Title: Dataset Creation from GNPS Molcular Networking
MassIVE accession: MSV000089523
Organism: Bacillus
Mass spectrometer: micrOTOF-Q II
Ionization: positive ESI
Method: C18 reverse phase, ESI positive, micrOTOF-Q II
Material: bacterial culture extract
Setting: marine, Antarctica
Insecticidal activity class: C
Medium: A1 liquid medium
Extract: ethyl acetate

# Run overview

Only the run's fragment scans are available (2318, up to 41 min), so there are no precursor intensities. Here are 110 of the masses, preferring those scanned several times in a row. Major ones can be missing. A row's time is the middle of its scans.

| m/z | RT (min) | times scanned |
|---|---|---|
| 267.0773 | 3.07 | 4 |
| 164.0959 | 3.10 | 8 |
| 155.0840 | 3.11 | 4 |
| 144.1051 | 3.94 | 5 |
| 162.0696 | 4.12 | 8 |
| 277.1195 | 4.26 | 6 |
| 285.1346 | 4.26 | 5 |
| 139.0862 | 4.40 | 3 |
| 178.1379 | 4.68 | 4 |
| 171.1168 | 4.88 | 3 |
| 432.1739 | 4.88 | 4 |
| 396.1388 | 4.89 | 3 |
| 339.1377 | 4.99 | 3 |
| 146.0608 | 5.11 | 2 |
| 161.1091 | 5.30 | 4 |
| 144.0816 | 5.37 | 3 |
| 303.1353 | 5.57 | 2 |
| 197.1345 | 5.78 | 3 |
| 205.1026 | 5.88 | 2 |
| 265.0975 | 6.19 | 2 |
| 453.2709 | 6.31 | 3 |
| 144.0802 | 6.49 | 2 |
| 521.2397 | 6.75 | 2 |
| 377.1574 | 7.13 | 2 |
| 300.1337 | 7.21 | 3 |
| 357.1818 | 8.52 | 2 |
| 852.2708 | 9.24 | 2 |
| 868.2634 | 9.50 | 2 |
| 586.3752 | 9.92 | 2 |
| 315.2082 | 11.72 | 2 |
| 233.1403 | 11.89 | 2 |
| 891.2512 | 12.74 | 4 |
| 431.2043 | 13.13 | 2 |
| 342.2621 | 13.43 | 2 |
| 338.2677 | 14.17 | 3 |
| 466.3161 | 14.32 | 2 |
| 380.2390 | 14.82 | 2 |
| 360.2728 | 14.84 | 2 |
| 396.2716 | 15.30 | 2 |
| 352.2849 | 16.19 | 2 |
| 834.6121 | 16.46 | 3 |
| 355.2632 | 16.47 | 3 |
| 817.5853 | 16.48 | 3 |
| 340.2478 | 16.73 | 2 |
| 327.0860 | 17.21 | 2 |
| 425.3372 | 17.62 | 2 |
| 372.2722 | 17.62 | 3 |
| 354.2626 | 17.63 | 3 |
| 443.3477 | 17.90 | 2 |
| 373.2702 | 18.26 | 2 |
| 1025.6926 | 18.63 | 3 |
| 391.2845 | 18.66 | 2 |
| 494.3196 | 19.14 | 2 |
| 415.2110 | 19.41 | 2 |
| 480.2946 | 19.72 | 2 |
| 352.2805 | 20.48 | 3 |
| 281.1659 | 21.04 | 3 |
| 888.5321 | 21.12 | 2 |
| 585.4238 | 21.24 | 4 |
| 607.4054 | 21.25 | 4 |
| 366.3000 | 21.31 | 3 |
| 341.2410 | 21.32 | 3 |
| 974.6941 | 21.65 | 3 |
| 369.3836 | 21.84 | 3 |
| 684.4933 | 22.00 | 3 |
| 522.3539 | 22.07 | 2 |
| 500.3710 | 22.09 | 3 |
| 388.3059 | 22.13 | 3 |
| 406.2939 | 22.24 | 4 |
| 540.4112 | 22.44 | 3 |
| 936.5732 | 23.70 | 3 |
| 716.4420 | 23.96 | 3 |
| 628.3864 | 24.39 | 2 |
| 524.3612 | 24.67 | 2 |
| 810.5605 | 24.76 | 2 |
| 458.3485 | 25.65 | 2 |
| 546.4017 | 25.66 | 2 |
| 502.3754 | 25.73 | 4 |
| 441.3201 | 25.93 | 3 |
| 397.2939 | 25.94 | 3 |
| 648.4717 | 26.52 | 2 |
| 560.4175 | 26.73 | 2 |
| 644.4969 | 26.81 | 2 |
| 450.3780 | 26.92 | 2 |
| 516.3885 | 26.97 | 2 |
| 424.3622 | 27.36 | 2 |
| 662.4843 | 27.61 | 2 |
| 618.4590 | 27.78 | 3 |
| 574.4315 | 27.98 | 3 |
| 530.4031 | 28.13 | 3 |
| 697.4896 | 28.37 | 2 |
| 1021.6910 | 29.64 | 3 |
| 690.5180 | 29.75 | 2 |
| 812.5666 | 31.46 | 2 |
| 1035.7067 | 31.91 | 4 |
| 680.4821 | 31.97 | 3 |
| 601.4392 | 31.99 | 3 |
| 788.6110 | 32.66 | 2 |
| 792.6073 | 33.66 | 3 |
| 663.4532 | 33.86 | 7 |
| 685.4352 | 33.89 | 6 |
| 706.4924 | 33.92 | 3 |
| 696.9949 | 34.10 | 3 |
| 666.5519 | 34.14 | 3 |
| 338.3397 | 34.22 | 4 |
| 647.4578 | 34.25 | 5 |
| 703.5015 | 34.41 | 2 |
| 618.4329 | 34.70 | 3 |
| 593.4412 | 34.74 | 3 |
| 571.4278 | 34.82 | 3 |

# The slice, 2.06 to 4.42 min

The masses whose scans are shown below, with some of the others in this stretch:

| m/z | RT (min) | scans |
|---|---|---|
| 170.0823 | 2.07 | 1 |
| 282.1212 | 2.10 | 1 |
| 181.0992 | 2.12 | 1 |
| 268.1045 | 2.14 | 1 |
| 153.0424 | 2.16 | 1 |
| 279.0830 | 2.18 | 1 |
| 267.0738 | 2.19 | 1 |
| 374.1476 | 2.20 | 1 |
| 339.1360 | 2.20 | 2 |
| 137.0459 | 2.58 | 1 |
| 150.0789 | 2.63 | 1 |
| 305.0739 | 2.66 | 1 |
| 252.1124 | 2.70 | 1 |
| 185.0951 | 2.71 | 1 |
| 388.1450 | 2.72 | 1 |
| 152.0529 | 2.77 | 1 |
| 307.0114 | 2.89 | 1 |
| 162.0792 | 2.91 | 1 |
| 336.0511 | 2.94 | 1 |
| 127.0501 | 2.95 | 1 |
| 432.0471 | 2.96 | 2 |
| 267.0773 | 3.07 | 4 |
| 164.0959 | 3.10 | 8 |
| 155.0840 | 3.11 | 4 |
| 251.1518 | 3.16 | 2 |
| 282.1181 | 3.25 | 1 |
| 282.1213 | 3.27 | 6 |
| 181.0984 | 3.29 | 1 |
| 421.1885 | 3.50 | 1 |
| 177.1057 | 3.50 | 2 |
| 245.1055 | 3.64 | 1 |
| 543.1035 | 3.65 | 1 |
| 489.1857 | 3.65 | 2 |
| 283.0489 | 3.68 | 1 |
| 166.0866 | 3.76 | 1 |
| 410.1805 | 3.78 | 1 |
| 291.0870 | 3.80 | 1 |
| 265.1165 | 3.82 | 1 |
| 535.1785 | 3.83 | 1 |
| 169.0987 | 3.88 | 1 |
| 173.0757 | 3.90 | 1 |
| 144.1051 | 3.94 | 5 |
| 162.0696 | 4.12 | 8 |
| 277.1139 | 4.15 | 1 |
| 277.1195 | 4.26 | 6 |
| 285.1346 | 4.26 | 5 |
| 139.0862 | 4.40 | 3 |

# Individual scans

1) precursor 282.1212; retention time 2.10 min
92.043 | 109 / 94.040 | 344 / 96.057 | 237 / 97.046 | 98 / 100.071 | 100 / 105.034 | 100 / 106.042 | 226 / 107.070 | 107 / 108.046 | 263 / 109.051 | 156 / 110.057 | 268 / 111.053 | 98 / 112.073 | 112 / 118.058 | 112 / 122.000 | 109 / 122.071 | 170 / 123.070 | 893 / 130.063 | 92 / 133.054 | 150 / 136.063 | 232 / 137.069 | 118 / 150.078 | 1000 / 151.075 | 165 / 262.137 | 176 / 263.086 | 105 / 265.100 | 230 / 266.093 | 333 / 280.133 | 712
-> Precursor loses C5H8O4 to 150.078, C6H10O4 to 136.063.

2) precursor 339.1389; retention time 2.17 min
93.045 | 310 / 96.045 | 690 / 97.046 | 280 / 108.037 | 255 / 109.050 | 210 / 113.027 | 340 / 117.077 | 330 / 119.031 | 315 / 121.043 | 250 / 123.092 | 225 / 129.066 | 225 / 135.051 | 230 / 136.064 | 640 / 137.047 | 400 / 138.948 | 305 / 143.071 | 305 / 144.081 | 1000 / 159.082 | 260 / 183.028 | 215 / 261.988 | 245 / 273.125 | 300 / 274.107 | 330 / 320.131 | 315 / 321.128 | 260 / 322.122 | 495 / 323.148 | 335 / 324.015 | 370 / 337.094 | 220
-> Precursor loses H2O to 321.128. By mass alone: 123.092 C7H11N2+.

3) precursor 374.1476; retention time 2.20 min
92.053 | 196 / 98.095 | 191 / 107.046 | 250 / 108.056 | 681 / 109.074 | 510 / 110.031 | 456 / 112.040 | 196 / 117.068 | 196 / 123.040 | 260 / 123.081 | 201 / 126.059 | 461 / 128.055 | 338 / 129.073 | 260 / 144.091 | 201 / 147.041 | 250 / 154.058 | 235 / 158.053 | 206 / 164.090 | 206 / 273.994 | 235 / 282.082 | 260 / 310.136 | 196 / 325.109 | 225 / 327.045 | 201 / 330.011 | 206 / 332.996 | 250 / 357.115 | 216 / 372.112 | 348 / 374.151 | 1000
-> By mass alone: 112.040 C5H6NO2+, 98.095 C6H12N+.

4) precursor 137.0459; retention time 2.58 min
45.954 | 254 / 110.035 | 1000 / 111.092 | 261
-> Likely formula C5H4N4O ([M+H]+, ion C5H5N4O+). Estimated probability 0.92.
Fragment ions: m/z 110.035 C4H4N3O+ (HCN lost)
Chance of each structure for C5H4N4O [M+H]+: Allopurinol, Oc1ncnc2n[nH]cc12 (0.48) | 1,8-dihydropurin-6-one, O=c1[nH]cnc2c1=NCN=2 (0.06) | 8H-purin-2-ol, Oc1ncc2c(n1)=NCN=2 (0.04) | other (0.42)

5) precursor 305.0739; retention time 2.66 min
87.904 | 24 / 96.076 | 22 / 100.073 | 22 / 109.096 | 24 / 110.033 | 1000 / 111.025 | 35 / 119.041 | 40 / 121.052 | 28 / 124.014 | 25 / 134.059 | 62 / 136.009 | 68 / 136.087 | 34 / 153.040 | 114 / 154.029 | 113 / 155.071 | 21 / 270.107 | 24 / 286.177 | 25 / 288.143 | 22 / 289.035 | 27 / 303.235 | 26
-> Tentative formulas, best first: C9H13N4O8+, score 0.12.

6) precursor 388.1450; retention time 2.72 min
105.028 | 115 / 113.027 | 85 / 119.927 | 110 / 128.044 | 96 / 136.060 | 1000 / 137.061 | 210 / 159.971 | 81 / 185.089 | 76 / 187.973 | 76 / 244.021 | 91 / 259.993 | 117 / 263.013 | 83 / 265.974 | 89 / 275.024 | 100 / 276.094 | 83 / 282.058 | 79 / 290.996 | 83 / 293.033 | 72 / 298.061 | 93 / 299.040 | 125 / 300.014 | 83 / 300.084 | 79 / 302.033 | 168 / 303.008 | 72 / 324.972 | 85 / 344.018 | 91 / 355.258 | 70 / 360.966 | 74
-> No confident match or formula.

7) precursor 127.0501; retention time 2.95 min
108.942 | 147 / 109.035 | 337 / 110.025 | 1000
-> Tentative composition C5H7N2O2+.

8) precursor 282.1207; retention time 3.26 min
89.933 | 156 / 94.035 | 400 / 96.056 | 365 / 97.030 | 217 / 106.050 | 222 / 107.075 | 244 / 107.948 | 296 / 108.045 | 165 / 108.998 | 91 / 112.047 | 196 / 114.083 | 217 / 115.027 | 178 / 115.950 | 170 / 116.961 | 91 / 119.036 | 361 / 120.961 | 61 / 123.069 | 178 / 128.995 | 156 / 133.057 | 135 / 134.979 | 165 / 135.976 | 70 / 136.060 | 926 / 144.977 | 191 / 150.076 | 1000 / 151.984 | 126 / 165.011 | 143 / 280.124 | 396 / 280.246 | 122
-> Composition C11H16N5O4+; not identified further. Estimated probability 0.91. Likely class: Purine nucleosides.
Fragment ions: m/z 108.045 C6H6NO+ | m/z 106.050 C3H8NO3+

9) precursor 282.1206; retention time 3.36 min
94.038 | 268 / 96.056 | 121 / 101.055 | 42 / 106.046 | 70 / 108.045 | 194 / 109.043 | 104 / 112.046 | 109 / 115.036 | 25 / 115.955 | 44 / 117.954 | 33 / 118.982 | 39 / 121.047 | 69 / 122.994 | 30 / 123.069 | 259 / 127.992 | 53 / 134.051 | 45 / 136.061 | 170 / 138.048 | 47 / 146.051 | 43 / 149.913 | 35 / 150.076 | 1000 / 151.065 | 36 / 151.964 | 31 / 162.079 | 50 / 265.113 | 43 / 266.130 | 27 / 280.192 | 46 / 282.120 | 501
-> Composition C11H16N5O4+; not identified further. Estimated probability 0.98. Likely class: Purine nucleosides.
Fragment ions: m/z 282.120 C11H16N5O4+ precursor | m/z 150.076 C6H8N5+ | m/z 136.061 C5H6N5+ | m/z 108.045 C6H6NO+ | m/z 96.056 C4H6N3+ | m/z 94.038 C4H4N3+

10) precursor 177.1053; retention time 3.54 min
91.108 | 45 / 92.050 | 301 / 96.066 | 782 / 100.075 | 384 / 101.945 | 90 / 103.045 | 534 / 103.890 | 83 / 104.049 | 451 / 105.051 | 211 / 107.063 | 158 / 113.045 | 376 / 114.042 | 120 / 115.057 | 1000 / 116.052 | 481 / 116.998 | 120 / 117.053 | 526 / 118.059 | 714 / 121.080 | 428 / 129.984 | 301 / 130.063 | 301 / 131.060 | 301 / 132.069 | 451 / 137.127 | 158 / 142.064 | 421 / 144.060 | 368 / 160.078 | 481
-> Precursor loses NH3 to 160.078.

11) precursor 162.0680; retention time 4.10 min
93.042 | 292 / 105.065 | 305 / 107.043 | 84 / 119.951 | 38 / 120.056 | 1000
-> Tentative composition C8H8N3O+. This scan alone may not settle the call.

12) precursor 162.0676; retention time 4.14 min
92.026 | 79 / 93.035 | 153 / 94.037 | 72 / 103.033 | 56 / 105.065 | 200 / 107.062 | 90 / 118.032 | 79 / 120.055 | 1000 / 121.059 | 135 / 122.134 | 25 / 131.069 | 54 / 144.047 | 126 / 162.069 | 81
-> Likely formula C8H7N3O ([M+H]+, ion C8H8N3O+). This scan alone may not settle the call. Estimated probability 0.83.
Fragment ions: m/z 120.055 C6H6N3+ (C2H2O lost) | m/z 107.062 C6H7N2+ (C2HNO lost) | m/z 93.035 C6H5O+ (C2H3N3 lost)

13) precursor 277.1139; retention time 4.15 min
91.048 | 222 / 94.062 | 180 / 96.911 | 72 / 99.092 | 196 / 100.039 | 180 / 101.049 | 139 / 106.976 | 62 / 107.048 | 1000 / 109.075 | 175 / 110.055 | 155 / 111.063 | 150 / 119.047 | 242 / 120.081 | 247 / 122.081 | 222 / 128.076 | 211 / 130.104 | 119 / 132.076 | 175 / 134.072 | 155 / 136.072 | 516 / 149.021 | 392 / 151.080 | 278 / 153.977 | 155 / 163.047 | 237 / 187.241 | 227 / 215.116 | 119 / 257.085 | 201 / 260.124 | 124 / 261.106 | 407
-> By mass alone: 120.081 C8H10N+, 99.092 C5H11N2+.

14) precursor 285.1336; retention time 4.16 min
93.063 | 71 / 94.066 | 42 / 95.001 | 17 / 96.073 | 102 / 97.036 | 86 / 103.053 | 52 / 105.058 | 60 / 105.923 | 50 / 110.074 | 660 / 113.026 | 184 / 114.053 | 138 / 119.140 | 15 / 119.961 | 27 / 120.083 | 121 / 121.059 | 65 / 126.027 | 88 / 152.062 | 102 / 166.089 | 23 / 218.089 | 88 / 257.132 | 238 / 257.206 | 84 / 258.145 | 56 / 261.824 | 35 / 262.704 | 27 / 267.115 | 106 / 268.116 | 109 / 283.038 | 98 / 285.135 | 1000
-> Tentative composition C15H17N4O2+. This scan alone may not settle the call.

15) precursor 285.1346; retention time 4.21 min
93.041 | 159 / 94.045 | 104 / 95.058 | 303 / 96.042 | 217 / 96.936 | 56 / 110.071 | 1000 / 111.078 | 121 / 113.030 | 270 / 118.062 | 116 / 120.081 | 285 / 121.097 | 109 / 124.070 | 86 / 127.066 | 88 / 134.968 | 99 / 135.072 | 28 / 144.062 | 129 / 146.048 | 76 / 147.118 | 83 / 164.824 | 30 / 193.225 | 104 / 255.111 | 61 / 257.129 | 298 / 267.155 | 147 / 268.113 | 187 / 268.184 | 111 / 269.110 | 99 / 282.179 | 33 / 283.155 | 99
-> Tentative composition C15H17N4O2+. Estimated probability 0.84. Likely class: Carboxylic acids and derivatives. This scan alone may not settle the call.
Fragment ions: m/z 120.081 C8H10N+ | m/z 118.062 C3H8N3O2+ | m/z 110.071 C5H8N3+
Chance of each structure: Phe-his, NC(Cc1ccccc1)C(=O)NC(Cc1cnc[nH]1)C(=O)O as [M+H-H2O]+ (0.24) | CYCLO(-HIS-PHE), O=C1NC(Cc2cnc[nH]2)C(=O)NC1Cc1ccccc1 as [M+H]+ (0.23) | other (0.53)

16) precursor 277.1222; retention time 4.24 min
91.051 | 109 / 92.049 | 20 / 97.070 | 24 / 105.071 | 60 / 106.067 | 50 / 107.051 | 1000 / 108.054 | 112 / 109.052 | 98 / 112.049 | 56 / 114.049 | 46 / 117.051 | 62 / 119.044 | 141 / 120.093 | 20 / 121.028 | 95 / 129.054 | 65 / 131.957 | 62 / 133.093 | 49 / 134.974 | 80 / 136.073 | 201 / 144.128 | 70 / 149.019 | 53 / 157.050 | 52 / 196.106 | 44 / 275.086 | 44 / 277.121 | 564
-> Tentative formulas, best first: C11H21N2O4S+, score 0.14.

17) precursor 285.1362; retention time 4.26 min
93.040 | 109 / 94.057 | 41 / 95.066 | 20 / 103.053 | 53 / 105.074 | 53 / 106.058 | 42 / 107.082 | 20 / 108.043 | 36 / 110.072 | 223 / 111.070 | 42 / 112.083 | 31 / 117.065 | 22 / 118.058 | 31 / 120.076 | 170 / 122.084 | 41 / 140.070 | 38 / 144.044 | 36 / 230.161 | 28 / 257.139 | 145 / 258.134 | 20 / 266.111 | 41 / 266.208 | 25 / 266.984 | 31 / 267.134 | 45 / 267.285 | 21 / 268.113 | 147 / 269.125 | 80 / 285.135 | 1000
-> Tentative composition C15H17N4O2+. This scan alone may not settle the call.

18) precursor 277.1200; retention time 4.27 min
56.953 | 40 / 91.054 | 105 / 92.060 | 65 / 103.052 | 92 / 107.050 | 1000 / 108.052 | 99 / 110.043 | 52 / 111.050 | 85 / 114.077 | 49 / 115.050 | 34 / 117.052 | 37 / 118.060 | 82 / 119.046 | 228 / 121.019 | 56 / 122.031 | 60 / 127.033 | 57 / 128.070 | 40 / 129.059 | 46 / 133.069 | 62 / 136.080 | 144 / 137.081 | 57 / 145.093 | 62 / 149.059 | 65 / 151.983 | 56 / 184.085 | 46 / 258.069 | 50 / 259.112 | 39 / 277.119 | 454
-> [M+H]+ of C14H16N2O4; a weak lead is cyclo(3-Hydroxy-Pro-Tyr), O=C1NC(Cc2ccc(O)cc2)C(=O)N2CC(O)CC12 or something close to it. Estimated probability 0.51. Likely class: Carboxylic acids and derivatives. This scan alone may not settle the call.
Fragment ions: m/z 277.119 C14H17N2O4+ precursor | m/z 149.059 C9H9O2+ | m/z 128.070 C6H10NO2+ | m/z 119.046 C3H7N2O3+ | m/z 110.043 C2H8NO4+ | m/z 107.050 C7H7O+ | m/z 103.052 C8H7+ | m/z 91.054 C7H7+
Chance of each structure for C14H16N2O4 [M+H]+: cyclo(3-Hydroxy-Pro-Tyr), O=C1NC(Cc2ccc(O)cc2)C(=O)N2CC(O)CC12 (0.39) | other (0.61)

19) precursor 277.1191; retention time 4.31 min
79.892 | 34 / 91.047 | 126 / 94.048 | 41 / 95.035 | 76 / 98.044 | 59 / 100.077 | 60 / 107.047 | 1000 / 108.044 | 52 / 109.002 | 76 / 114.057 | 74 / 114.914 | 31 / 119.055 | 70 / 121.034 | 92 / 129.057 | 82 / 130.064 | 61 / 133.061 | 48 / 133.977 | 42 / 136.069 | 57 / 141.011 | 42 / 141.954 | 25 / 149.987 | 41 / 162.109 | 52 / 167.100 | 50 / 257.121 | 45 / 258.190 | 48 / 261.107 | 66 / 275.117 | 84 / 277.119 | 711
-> [M+H]+ of C14H16N2O4; a weak lead is cyclo(3-Hydroxy-Pro-Tyr), O=C1NC(Cc2ccc(O)cc2)C(=O)N2CC(O)CC12 or something close to it. Estimated probability 0.51. Likely class: Carboxylic acids and derivatives. This scan alone may not settle the call.
Fragment ions: m/z 277.119 C14H17N2O4+ precursor | m/z 133.061 C4H9N2O3+ | m/z 130.064 C9H8N+ | m/z 109.002 C4HN2O2+ | m/z 108.044 C6H6NO+ | m/z 107.047 C7H7O+ | m/z 100.077 C5H10NO+ | m/z 95.035 C2H7O4+ | m/z 94.048 C2H8NO3+
Chance of each structure for C14H16N2O4 [M+H]+: cyclo(3-Hydroxy-Pro-Tyr), O=C1NC(Cc2ccc(O)cc2)C(=O)N2CC(O)CC12 (0.39) | other (0.61)

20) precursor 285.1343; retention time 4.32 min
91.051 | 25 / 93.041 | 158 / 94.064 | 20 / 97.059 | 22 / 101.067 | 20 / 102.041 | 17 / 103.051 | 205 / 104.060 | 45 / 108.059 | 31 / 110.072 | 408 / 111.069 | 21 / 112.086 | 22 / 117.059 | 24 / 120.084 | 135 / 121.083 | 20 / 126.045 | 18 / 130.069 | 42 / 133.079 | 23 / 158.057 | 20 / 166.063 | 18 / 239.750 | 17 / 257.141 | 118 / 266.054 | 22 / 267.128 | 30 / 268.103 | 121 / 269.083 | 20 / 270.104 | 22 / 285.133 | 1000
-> Tentative composition C15H17N4O2+. Estimated probability 0.58. Likely class: Carboxylic acids and derivatives.
Fragment ions: m/z 285.133 C15H17N4O2+ precursor | m/z 257.141 C14H17N4O+ (CO lost) | m/z 166.063 C12H8N+ | m/z 112.086 C5H10N3+ | m/z 110.072 C5H8N3+ | m/z 103.051 C3H7N2O2+ | m/z 94.064 C6H8N+ | m/z 91.051 C2H7N2O2+
Chance of each structure for C15H16N4O2 [M+H]+: CYCLO(-HIS-PHE), O=C1NC(Cc2cnc[nH]2)C(=O)NC1Cc1ccccc1 (0.38) | other (0.62)

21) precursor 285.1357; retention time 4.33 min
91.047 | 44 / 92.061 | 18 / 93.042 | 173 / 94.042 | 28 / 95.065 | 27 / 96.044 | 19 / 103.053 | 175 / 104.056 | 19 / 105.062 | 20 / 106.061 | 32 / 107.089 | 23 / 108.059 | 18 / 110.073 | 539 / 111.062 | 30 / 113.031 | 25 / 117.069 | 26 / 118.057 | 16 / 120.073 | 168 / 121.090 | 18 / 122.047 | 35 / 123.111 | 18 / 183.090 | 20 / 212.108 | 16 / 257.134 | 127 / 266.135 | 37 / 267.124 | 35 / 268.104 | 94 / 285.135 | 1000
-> Tentative composition C15H17N4O2+. Estimated probability 0.86. Likely class: Carboxylic acids and derivatives.
Fragment ions: m/z 285.135 C15H17N4O2+ precursor | m/z 268.104 C15H14N3O2+ (NH3 lost) | m/z 267.124 C15H15N4O+ (H2O lost) | m/z 117.069 C9H9+ | m/z 103.053 C8H7+

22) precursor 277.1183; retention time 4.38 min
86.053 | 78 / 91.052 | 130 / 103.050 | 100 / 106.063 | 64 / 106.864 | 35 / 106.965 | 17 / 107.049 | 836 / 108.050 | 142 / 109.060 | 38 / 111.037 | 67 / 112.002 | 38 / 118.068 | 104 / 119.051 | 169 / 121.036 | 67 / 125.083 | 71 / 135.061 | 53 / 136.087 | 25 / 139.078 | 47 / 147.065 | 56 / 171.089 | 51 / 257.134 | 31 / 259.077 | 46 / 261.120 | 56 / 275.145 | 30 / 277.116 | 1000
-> Tentative composition C14H17N2O4+. Estimated probability 0.68.
Fragment ions: m/z 277.116 C14H17N2O4+ precursor | m/z 171.089 C11H11N2+ | m/z 147.065 C6H11O4+ | m/z 112.002 C4H2NO3+ | m/z 109.060 C2H9N2O3+ | m/z 107.049 C7H7O+ | m/z 106.063 C7H8N+ | m/z 103.050 C3H7N2O2+ | m/z 91.052 C7H7+

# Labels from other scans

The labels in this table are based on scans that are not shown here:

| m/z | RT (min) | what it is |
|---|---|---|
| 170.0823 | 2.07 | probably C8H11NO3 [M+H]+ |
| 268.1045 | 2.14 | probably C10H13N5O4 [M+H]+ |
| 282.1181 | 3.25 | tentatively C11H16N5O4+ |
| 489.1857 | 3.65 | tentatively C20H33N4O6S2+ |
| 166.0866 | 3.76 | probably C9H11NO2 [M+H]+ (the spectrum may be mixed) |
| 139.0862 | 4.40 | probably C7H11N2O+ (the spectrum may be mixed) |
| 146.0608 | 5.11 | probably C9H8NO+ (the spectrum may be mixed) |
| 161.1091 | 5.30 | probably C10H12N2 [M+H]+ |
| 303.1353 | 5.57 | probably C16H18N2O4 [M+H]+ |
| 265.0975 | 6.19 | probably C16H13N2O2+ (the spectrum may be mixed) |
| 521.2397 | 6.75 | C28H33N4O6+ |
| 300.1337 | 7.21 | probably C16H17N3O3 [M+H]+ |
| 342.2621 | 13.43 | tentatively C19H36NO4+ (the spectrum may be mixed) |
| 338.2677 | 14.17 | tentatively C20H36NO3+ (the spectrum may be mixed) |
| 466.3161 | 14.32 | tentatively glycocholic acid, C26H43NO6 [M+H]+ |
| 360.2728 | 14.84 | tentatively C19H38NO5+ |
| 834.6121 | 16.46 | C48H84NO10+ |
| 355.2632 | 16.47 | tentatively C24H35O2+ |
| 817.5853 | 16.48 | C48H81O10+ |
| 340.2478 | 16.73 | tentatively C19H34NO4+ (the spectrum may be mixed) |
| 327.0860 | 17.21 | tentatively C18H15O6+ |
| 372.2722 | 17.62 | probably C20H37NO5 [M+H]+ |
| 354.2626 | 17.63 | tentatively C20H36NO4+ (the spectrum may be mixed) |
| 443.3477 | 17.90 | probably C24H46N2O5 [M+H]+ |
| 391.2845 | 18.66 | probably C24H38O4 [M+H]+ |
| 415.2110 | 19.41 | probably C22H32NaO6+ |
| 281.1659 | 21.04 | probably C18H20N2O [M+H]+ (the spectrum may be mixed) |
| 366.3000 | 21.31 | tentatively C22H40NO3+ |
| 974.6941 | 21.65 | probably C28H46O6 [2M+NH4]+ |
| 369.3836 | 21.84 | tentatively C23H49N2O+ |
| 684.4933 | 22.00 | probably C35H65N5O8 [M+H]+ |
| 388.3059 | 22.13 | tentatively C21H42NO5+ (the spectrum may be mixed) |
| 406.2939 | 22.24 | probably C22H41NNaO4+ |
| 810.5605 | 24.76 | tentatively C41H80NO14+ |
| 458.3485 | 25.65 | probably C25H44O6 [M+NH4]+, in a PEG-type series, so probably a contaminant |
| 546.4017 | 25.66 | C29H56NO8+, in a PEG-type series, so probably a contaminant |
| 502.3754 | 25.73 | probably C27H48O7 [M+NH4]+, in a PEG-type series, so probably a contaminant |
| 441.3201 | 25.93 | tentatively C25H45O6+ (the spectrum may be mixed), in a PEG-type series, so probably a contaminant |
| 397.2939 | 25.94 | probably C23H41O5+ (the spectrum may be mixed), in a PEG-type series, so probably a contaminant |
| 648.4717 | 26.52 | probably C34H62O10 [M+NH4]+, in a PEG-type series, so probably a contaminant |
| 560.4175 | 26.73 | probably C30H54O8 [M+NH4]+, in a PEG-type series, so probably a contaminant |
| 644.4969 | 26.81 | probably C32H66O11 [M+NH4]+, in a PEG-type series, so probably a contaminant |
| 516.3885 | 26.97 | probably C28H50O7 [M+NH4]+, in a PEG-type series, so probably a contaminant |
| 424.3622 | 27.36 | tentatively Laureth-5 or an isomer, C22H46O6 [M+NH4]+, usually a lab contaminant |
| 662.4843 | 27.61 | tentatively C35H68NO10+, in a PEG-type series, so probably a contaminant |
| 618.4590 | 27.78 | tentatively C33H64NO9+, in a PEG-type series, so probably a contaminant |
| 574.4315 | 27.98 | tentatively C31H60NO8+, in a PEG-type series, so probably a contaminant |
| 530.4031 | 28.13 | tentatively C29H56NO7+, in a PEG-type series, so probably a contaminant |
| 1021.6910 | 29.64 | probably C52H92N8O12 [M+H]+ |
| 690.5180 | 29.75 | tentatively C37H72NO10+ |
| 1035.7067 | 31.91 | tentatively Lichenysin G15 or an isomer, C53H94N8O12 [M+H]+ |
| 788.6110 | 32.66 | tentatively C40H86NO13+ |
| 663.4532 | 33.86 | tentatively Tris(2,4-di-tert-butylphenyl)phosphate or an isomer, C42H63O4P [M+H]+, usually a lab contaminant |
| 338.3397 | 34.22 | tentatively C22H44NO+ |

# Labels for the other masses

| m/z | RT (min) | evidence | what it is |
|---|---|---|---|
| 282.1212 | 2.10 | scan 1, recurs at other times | not assigned (perhaps background, or a peak's tail) |
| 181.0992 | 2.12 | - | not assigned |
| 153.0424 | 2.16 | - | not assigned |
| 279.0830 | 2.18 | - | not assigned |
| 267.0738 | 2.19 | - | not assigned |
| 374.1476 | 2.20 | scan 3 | not assigned |
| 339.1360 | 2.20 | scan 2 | not assigned |
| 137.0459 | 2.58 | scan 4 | probably C5H4N4O [M+H]+ |
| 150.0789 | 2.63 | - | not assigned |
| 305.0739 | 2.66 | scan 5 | not assigned |
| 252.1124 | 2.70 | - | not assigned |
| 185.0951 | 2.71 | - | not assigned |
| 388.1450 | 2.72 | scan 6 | not assigned |
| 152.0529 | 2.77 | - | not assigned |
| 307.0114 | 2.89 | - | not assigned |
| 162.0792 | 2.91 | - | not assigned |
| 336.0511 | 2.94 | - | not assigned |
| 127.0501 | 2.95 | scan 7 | tentatively C5H7N2O2+ |
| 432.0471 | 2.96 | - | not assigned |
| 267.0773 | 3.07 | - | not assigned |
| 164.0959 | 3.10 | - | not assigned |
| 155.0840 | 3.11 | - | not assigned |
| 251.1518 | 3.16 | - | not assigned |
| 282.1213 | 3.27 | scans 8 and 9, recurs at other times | C11H16N5O4+ (perhaps background, or a peak's tail) |
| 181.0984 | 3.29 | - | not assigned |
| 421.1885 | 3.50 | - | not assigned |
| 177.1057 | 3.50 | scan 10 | not assigned |
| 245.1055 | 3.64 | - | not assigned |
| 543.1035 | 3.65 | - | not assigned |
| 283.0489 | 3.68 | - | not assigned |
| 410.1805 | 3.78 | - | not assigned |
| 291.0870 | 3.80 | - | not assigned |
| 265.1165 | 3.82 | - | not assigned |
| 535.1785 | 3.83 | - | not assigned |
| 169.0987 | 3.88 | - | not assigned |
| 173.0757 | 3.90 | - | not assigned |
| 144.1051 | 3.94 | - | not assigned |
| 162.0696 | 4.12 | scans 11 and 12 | probably C8H7N3O [M+H]+ |
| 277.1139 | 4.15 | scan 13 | not assigned |
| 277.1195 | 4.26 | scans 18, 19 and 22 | tentatively cyclo(3-Hydroxy-Pro-Tyr) or an isomer, C14H16N2O4 [M+H]+ |
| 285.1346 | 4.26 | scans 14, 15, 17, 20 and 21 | tentatively C15H17N4O2+ |
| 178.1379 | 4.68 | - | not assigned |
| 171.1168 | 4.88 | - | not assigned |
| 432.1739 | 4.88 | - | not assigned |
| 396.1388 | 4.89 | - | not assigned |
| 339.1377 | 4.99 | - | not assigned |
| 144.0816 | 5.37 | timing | probably [M+H-NH3]+ of the molecule that gives 161.1091 (C10H12N2) |
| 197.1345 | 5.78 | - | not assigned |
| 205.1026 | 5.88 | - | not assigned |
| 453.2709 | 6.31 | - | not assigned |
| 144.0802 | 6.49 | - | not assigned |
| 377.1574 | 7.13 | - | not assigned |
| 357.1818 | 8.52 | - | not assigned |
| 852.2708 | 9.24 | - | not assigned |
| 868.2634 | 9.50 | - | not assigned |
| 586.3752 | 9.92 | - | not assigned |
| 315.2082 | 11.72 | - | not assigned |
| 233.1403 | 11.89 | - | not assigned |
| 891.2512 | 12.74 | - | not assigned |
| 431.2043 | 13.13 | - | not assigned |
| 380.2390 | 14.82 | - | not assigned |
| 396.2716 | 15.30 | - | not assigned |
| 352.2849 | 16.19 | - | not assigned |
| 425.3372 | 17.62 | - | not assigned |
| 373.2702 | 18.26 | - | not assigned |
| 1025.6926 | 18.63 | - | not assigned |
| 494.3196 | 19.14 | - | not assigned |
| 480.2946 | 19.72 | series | probably a PEG-type polymer or detergent, in a series 44.026 Da apart in neutral mass |
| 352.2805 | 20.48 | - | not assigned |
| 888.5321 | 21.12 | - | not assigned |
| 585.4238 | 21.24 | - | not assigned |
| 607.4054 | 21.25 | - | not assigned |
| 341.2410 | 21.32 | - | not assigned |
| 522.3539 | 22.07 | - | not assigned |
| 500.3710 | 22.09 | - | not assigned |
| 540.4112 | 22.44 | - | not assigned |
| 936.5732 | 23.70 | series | probably a PEG-type polymer or detergent, in a series 44.026 Da apart in neutral mass |
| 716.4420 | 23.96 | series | probably a PEG-type polymer or detergent, in a series 44.026 Da apart in neutral mass |
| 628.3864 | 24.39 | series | probably a PEG-type polymer or detergent, in a series 44.026 Da apart in neutral mass |
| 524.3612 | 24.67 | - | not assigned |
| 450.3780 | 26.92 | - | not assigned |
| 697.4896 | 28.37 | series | probably a PEG-type polymer or detergent, in a series 44.026 Da apart in neutral mass |
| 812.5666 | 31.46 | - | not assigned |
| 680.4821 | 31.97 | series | probably a PEG-type polymer or detergent, in a series 44.026 Da apart in neutral mass |
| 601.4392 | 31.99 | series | probably a PEG-type polymer or detergent, in a series 44.026 Da apart in neutral mass |
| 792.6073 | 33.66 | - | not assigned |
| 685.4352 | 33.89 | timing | probably [M+Na]+ of the molecule that gives 663.4532 (tentatively Tris(2,4-di-tert-butylphenyl)phosphate or an isomer), usually a lab contaminant |
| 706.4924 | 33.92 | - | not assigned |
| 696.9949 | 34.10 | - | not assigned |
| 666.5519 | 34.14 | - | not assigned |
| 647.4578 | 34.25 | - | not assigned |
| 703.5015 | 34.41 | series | probably a PEG-type polymer or detergent, in a series 44.026 Da apart in neutral mass |
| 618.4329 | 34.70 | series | probably a PEG-type polymer or detergent, in a series 44.026 Da apart in neutral mass |
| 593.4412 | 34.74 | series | probably a PEG-type polymer or detergent, in a series 44.026 Da apart in neutral mass |
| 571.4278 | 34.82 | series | probably a PEG-type polymer or detergent, in a series 44.026 Da apart in neutral mass |

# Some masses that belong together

- At 5.30 min, 2 masses probably come from one molecule, C10H12N2: 161.1091 [M+H]+ and 144.0816 [M+H-NH3]+.
- At 33.86 min, 2 masses probably come from one molecule, tentatively Tris(2,4-di-tert-butylphenyl)phosphate or an isomer (C42H63O4P), usually a lab contaminant: 663.4532 [M+H]+ and 685.4352 [M+Na]+.